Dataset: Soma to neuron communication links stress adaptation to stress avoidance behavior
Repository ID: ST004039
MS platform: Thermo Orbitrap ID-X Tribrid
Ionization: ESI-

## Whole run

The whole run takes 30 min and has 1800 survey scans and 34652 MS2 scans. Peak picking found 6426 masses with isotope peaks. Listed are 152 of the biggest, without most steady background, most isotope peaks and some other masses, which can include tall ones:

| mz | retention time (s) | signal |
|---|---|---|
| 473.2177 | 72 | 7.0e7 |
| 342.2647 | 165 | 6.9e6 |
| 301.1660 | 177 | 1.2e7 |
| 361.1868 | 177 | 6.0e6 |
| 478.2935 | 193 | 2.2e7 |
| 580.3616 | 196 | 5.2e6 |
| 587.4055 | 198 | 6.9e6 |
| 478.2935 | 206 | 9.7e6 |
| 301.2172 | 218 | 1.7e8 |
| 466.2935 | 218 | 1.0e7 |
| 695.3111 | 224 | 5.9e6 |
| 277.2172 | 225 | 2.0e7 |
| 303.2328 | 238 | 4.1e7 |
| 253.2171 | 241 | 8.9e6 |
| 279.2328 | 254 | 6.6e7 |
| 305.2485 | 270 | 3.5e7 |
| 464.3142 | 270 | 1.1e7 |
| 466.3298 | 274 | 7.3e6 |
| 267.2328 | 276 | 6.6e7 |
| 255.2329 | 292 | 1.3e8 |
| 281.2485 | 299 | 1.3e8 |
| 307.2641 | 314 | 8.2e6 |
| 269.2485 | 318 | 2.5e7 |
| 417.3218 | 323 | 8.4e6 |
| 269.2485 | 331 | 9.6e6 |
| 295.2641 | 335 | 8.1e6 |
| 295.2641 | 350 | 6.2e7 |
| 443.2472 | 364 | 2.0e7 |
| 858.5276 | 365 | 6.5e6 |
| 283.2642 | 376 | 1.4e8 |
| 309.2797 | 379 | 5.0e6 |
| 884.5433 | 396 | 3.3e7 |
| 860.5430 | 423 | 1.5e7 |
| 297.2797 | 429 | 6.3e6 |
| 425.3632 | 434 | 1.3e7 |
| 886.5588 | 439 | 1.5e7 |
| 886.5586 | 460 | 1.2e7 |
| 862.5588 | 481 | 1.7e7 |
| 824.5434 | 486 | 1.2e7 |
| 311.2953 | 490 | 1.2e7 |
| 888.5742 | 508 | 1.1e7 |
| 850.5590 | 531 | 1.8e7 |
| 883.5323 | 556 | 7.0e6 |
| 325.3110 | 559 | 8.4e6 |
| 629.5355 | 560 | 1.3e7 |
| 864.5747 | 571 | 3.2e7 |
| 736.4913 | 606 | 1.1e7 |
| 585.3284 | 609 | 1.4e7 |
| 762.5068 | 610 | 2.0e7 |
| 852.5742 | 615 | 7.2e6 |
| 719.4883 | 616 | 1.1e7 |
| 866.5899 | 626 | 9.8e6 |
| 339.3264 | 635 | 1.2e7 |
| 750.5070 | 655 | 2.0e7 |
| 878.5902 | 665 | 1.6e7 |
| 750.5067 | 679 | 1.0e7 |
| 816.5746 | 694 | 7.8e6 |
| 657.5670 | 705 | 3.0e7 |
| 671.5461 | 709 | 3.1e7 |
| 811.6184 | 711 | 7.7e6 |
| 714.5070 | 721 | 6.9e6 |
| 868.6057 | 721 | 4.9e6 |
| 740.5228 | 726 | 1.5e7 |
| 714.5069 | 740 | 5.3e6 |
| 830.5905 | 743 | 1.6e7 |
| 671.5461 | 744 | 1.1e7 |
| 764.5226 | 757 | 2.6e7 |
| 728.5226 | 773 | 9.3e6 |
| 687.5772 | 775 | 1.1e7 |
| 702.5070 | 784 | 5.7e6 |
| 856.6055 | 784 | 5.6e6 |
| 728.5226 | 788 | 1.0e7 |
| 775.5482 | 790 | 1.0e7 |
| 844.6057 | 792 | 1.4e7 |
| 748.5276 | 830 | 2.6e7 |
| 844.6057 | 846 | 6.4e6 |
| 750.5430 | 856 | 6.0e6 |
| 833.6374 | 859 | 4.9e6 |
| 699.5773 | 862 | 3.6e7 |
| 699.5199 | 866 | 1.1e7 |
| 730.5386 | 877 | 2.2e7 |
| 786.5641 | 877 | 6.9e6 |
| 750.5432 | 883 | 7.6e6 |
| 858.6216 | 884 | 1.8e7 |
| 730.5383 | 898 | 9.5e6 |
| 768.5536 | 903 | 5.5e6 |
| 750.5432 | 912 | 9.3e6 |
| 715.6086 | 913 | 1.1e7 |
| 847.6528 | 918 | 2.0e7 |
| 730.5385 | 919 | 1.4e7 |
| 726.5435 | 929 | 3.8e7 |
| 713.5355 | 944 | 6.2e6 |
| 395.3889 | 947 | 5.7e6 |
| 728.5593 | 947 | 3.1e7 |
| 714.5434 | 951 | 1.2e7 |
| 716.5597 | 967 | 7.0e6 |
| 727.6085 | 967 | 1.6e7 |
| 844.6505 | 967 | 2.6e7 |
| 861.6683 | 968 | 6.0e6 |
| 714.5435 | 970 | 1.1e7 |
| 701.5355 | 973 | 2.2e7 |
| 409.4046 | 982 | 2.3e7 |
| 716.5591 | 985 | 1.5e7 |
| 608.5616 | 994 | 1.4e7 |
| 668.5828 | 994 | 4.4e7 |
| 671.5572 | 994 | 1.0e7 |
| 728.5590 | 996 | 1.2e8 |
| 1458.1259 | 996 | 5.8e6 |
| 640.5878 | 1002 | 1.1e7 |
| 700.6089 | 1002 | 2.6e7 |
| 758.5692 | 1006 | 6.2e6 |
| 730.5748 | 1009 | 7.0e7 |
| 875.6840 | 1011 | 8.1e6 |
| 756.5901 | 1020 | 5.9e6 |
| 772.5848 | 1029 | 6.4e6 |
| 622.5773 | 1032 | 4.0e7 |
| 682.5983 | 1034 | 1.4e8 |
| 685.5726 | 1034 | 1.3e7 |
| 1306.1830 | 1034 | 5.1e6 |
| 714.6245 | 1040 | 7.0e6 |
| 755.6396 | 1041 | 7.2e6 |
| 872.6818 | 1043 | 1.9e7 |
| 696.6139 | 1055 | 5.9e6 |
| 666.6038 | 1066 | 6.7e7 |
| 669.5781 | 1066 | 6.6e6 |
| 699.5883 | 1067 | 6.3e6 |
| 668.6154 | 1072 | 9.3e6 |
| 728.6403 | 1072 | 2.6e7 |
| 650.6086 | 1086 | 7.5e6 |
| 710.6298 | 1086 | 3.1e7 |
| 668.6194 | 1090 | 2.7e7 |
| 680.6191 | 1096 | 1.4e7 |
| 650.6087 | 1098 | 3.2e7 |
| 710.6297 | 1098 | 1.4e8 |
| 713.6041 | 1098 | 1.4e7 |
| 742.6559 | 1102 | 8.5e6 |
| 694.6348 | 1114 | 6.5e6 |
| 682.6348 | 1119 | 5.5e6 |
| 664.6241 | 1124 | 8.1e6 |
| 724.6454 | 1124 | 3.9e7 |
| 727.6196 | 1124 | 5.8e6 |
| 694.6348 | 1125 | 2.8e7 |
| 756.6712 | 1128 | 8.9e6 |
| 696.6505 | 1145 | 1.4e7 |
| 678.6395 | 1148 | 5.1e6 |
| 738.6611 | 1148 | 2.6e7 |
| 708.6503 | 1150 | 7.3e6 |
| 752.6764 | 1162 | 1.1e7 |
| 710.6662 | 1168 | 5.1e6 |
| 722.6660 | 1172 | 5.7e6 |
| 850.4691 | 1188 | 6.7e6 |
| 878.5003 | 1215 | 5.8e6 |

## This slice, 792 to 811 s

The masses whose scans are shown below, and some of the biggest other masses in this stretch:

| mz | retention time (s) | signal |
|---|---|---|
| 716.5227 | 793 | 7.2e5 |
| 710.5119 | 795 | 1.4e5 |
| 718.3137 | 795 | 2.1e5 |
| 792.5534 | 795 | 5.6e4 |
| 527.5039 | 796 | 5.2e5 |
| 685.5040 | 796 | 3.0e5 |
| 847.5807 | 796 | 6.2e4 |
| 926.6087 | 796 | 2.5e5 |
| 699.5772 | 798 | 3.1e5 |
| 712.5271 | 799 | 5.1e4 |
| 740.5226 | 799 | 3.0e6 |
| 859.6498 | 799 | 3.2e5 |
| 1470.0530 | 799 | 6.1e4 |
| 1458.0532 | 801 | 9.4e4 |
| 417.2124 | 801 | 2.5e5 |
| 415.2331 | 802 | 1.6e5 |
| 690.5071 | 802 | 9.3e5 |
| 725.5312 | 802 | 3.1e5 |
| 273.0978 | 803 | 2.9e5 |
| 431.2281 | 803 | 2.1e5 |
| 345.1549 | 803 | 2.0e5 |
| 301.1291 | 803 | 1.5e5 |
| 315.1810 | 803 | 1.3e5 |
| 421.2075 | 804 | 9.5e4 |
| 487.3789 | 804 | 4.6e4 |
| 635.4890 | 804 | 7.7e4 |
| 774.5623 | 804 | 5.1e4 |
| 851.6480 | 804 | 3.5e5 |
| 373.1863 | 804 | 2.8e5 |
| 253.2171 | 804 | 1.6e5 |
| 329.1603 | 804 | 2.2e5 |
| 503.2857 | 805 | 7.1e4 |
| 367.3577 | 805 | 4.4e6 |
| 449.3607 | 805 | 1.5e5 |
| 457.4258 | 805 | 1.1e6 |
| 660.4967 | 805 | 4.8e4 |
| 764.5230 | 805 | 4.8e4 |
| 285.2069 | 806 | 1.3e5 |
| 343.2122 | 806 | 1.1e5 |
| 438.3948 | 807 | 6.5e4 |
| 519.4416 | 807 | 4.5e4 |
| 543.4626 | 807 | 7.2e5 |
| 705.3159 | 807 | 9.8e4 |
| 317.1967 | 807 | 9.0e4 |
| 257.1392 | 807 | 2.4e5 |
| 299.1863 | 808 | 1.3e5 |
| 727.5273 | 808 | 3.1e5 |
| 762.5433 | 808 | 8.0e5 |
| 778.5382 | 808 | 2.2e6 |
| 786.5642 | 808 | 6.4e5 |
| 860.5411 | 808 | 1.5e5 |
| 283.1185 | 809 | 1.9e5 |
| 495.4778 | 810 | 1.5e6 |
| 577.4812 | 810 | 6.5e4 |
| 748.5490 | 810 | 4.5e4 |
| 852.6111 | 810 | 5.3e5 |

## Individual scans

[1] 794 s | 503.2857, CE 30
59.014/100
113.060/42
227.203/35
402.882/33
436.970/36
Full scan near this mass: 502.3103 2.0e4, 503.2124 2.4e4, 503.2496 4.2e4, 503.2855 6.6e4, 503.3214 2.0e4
Ion formula probably C25H43O10-. Another ion of the same compound would help confirm this. (p = 0.50) The spectrum may be mixed.

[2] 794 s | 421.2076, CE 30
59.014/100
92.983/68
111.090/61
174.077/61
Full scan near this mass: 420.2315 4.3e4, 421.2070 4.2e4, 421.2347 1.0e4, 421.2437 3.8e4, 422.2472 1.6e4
Ion formula probably C19H33O10-. A better scan would help confirm this. (p = 0.71) The spectrum may be mixed.

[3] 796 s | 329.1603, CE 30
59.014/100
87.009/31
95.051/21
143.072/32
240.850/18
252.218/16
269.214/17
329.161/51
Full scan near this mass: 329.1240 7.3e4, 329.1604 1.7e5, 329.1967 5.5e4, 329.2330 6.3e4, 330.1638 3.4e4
Ion formula probably C16H25O7-. A better scan would help confirm this. (p = 0.90) The spectrum may be mixed.

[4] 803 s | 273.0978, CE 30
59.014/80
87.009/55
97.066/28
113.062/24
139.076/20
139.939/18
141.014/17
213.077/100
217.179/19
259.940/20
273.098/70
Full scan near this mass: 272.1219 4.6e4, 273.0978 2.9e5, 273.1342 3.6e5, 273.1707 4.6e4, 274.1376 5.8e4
Peaks explained: 213.077 C10H13O5-, 97.066 C6H9O-, 87.009 C3H3O3-, 59.014 C2H3O2-. The ion is C12H17O7-. (p = 0.99)

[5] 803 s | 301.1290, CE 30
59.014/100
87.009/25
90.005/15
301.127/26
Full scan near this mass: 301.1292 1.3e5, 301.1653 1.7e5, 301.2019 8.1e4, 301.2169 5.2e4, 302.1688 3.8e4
The ion is C14H21O7-. (p = 0.90)

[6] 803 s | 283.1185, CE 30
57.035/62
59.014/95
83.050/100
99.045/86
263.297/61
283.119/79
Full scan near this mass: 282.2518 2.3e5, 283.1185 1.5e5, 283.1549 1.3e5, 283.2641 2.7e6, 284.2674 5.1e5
Fragment formulas: 83.050 C5H7O-, 59.014 C2H3O2-. The ion is C14H19O6-. (p = 0.91)

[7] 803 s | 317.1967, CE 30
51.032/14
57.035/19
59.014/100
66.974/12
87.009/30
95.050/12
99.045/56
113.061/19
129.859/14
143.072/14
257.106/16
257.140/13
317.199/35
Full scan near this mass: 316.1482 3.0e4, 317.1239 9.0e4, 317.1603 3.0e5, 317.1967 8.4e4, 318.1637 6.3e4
Fragments: 143.072 C7H11O3-, 113.061 C6H9O2-, 99.045 C5H7O2-, 87.009 C3H3O3-, 59.014 C2H3O2-, 57.035 C3H5O-. The ion is C16H29O6-. (p = 0.98)

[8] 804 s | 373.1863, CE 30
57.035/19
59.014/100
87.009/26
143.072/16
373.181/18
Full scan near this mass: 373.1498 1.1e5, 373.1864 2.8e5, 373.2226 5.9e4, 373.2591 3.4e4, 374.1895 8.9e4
Peaks explained: 87.009 C3H3O3-, 59.014 C2H3O2-. The ion is C18H29O8-. (p = 0.97)

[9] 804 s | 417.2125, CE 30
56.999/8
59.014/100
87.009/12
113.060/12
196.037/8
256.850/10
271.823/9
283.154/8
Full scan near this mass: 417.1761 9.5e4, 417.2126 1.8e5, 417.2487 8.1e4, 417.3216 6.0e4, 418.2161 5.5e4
Assigned product ions: 113.060 C6H9O2-, 59.014 C2H3O2-. The ion is C20H33O9-. (p = 0.97)

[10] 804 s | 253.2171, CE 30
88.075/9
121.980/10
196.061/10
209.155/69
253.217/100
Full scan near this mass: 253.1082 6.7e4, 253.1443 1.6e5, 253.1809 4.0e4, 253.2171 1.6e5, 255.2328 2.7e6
The ion is C16H29O2-. May be an in-source fragment. (p = 0.96)

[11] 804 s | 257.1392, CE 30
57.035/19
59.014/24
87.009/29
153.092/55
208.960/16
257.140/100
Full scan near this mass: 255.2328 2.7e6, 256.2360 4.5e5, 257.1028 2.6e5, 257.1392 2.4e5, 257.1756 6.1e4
Peaks explained: 153.092 C9H13O2-, 87.009 C3H3O3-, 59.014 C2H3O2-, 57.035 C3H5O-. The ion is C13H21O5-. (p = 0.97)

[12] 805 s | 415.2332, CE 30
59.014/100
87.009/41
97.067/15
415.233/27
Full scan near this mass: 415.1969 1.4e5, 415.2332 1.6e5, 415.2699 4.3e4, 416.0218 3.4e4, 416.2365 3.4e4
Assigned product ions: 97.067 C6H9O-, 87.009 C3H3O3-, 59.014 C2H3O2-. The ion is C21H35O8-. (p = 0.98)

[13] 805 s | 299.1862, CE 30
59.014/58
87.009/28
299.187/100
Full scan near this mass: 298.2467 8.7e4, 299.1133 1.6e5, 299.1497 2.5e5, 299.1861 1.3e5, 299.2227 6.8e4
Fragment formulas: 87.009 C3H3O3-, 59.014 C2H3O2-. The ion is C16H27O5-. (p = 0.98)

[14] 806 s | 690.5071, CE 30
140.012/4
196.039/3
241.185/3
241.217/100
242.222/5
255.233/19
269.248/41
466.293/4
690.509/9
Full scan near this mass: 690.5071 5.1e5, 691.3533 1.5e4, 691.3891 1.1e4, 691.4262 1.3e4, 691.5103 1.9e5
Fragments: 269.248 C17H33O2-, 255.233 C16H31O2-, 241.217 C15H29O2-, 140.012 C2H7NO4P-. [M-H]- of PE 32:0, C37H74NO8P (rule-based lipid annotation).

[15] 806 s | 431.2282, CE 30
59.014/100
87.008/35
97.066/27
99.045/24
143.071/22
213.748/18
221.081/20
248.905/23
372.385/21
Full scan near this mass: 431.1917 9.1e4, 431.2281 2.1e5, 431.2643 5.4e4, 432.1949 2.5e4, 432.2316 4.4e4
Peaks explained: 99.045 C5H7O2-, 97.066 C6H9O-, 87.008 C3H3O3-, 59.014 C2H3O2-. Ion formula probably C21H35O9-. (p = 0.85)

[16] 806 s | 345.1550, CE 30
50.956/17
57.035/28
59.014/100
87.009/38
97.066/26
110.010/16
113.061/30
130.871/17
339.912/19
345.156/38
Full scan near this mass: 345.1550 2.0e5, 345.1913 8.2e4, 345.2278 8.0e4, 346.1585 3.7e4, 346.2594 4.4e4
Peaks explained: 113.061 C6H9O2-, 87.009 C3H3O3-, 59.014 C2H3O2-, 57.035 C3H5O-. The ion is C16H25O8-. (p = 0.97)

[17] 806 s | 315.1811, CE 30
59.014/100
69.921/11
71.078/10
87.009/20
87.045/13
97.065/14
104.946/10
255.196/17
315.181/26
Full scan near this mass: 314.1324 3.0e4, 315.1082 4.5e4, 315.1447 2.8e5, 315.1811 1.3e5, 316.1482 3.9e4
Assigned product ions: 97.065 C6H9O-, 87.009 C3H3O3-, 59.014 C2H3O2-. The ion is C16H27O6-. (p = 0.99)

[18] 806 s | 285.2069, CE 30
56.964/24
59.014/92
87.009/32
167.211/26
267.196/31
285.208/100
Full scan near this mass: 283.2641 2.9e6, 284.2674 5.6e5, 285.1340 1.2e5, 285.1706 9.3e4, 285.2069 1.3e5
Fragments: 267.196 C16H27O3-, 87.009 C3H3O3-, 59.014 C2H3O2-. The ion is C16H29O4-. (p = 0.99)

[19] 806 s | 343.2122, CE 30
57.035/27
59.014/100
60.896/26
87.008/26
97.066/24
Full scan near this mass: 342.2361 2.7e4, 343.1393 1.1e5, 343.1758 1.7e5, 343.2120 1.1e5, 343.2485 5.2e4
Assigned ions: 97.066 C6H9O-, 87.008 C3H3O3-, 59.014 C2H3O2-, 57.035 C3H5O-. The ion is C18H31O6-. (p = 0.94)

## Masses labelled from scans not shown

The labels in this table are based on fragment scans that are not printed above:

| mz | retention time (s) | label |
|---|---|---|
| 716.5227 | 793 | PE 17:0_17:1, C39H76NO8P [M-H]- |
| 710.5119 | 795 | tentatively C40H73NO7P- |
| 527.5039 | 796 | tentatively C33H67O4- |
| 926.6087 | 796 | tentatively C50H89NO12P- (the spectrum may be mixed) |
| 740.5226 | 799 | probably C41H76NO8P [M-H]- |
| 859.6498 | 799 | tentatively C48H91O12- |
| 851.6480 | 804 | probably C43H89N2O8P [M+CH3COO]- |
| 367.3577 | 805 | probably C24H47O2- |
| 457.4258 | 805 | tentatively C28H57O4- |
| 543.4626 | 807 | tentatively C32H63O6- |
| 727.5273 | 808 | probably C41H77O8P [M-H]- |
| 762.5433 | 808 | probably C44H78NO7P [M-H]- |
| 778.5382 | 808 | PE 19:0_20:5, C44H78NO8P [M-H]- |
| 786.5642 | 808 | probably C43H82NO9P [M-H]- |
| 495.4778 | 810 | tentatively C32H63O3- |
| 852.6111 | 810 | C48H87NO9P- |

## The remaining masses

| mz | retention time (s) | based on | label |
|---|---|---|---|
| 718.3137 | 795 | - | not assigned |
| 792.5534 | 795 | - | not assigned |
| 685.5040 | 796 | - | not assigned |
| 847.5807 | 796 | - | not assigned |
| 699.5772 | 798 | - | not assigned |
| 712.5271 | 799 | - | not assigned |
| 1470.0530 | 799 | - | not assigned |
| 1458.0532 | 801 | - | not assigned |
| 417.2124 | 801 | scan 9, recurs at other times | C20H33O9- (perhaps background, or a peak's tail) |
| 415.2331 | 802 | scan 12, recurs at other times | C21H35O8- (perhaps background, or a peak's tail) |
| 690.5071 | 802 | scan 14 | PE 32:0, C37H74NO8P [M-H]- |
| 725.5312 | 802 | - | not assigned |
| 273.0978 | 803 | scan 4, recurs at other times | C12H17O7- (perhaps background, or a peak's tail) |
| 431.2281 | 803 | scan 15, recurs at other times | tentatively C21H35O9- (perhaps background, or a peak's tail) |
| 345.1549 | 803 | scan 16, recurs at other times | C16H25O8- (perhaps background, or a peak's tail) |
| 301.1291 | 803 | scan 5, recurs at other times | C14H21O7- (perhaps background, or a peak's tail) |
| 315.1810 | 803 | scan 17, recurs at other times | C16H27O6- (perhaps background, or a peak's tail) |
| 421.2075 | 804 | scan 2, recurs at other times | tentatively C19H33O10- (the spectrum may be mixed) (perhaps background, or a peak's tail) |
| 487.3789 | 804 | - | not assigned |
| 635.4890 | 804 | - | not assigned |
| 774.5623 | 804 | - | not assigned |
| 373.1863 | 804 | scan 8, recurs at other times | C18H29O8- (perhaps background, or a peak's tail) |
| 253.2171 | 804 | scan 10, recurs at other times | C16H29O2- (perhaps background, or a peak's tail) |
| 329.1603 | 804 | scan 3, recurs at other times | tentatively C16H25O7- (the spectrum may be mixed) (perhaps background, or a peak's tail) |
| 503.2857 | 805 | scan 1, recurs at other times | tentatively C25H43O10- (the spectrum may be mixed) (perhaps background, or a peak's tail) |
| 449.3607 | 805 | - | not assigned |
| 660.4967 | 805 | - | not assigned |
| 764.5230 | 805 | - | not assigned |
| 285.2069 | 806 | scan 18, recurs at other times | C16H29O4- (perhaps background, or a peak's tail) |
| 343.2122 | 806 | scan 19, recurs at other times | C18H31O6- (perhaps background, or a peak's tail) |
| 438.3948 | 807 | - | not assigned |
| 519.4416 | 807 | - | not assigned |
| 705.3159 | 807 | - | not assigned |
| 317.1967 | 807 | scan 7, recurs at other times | C16H29O6- (perhaps background, or a peak's tail) |
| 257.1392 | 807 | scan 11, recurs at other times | C13H21O5- (perhaps background, or a peak's tail) |
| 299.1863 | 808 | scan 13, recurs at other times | C16H27O5- (perhaps background, or a peak's tail) |
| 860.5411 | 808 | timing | probably [M-H+CH3COONa]- of the molecule that gives 778.5382 (PE 19:0_20:5) |
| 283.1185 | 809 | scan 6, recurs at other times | C14H19O6- (perhaps background, or a peak's tail) |
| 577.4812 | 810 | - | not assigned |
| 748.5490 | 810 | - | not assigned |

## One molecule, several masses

- At 808 s, 2 masses probably come from one molecule, PE 19:0_20:5 (C44H78NO8P): 778.5382 [M-H]- and 860.5411 [M-H+CH3COONa]-.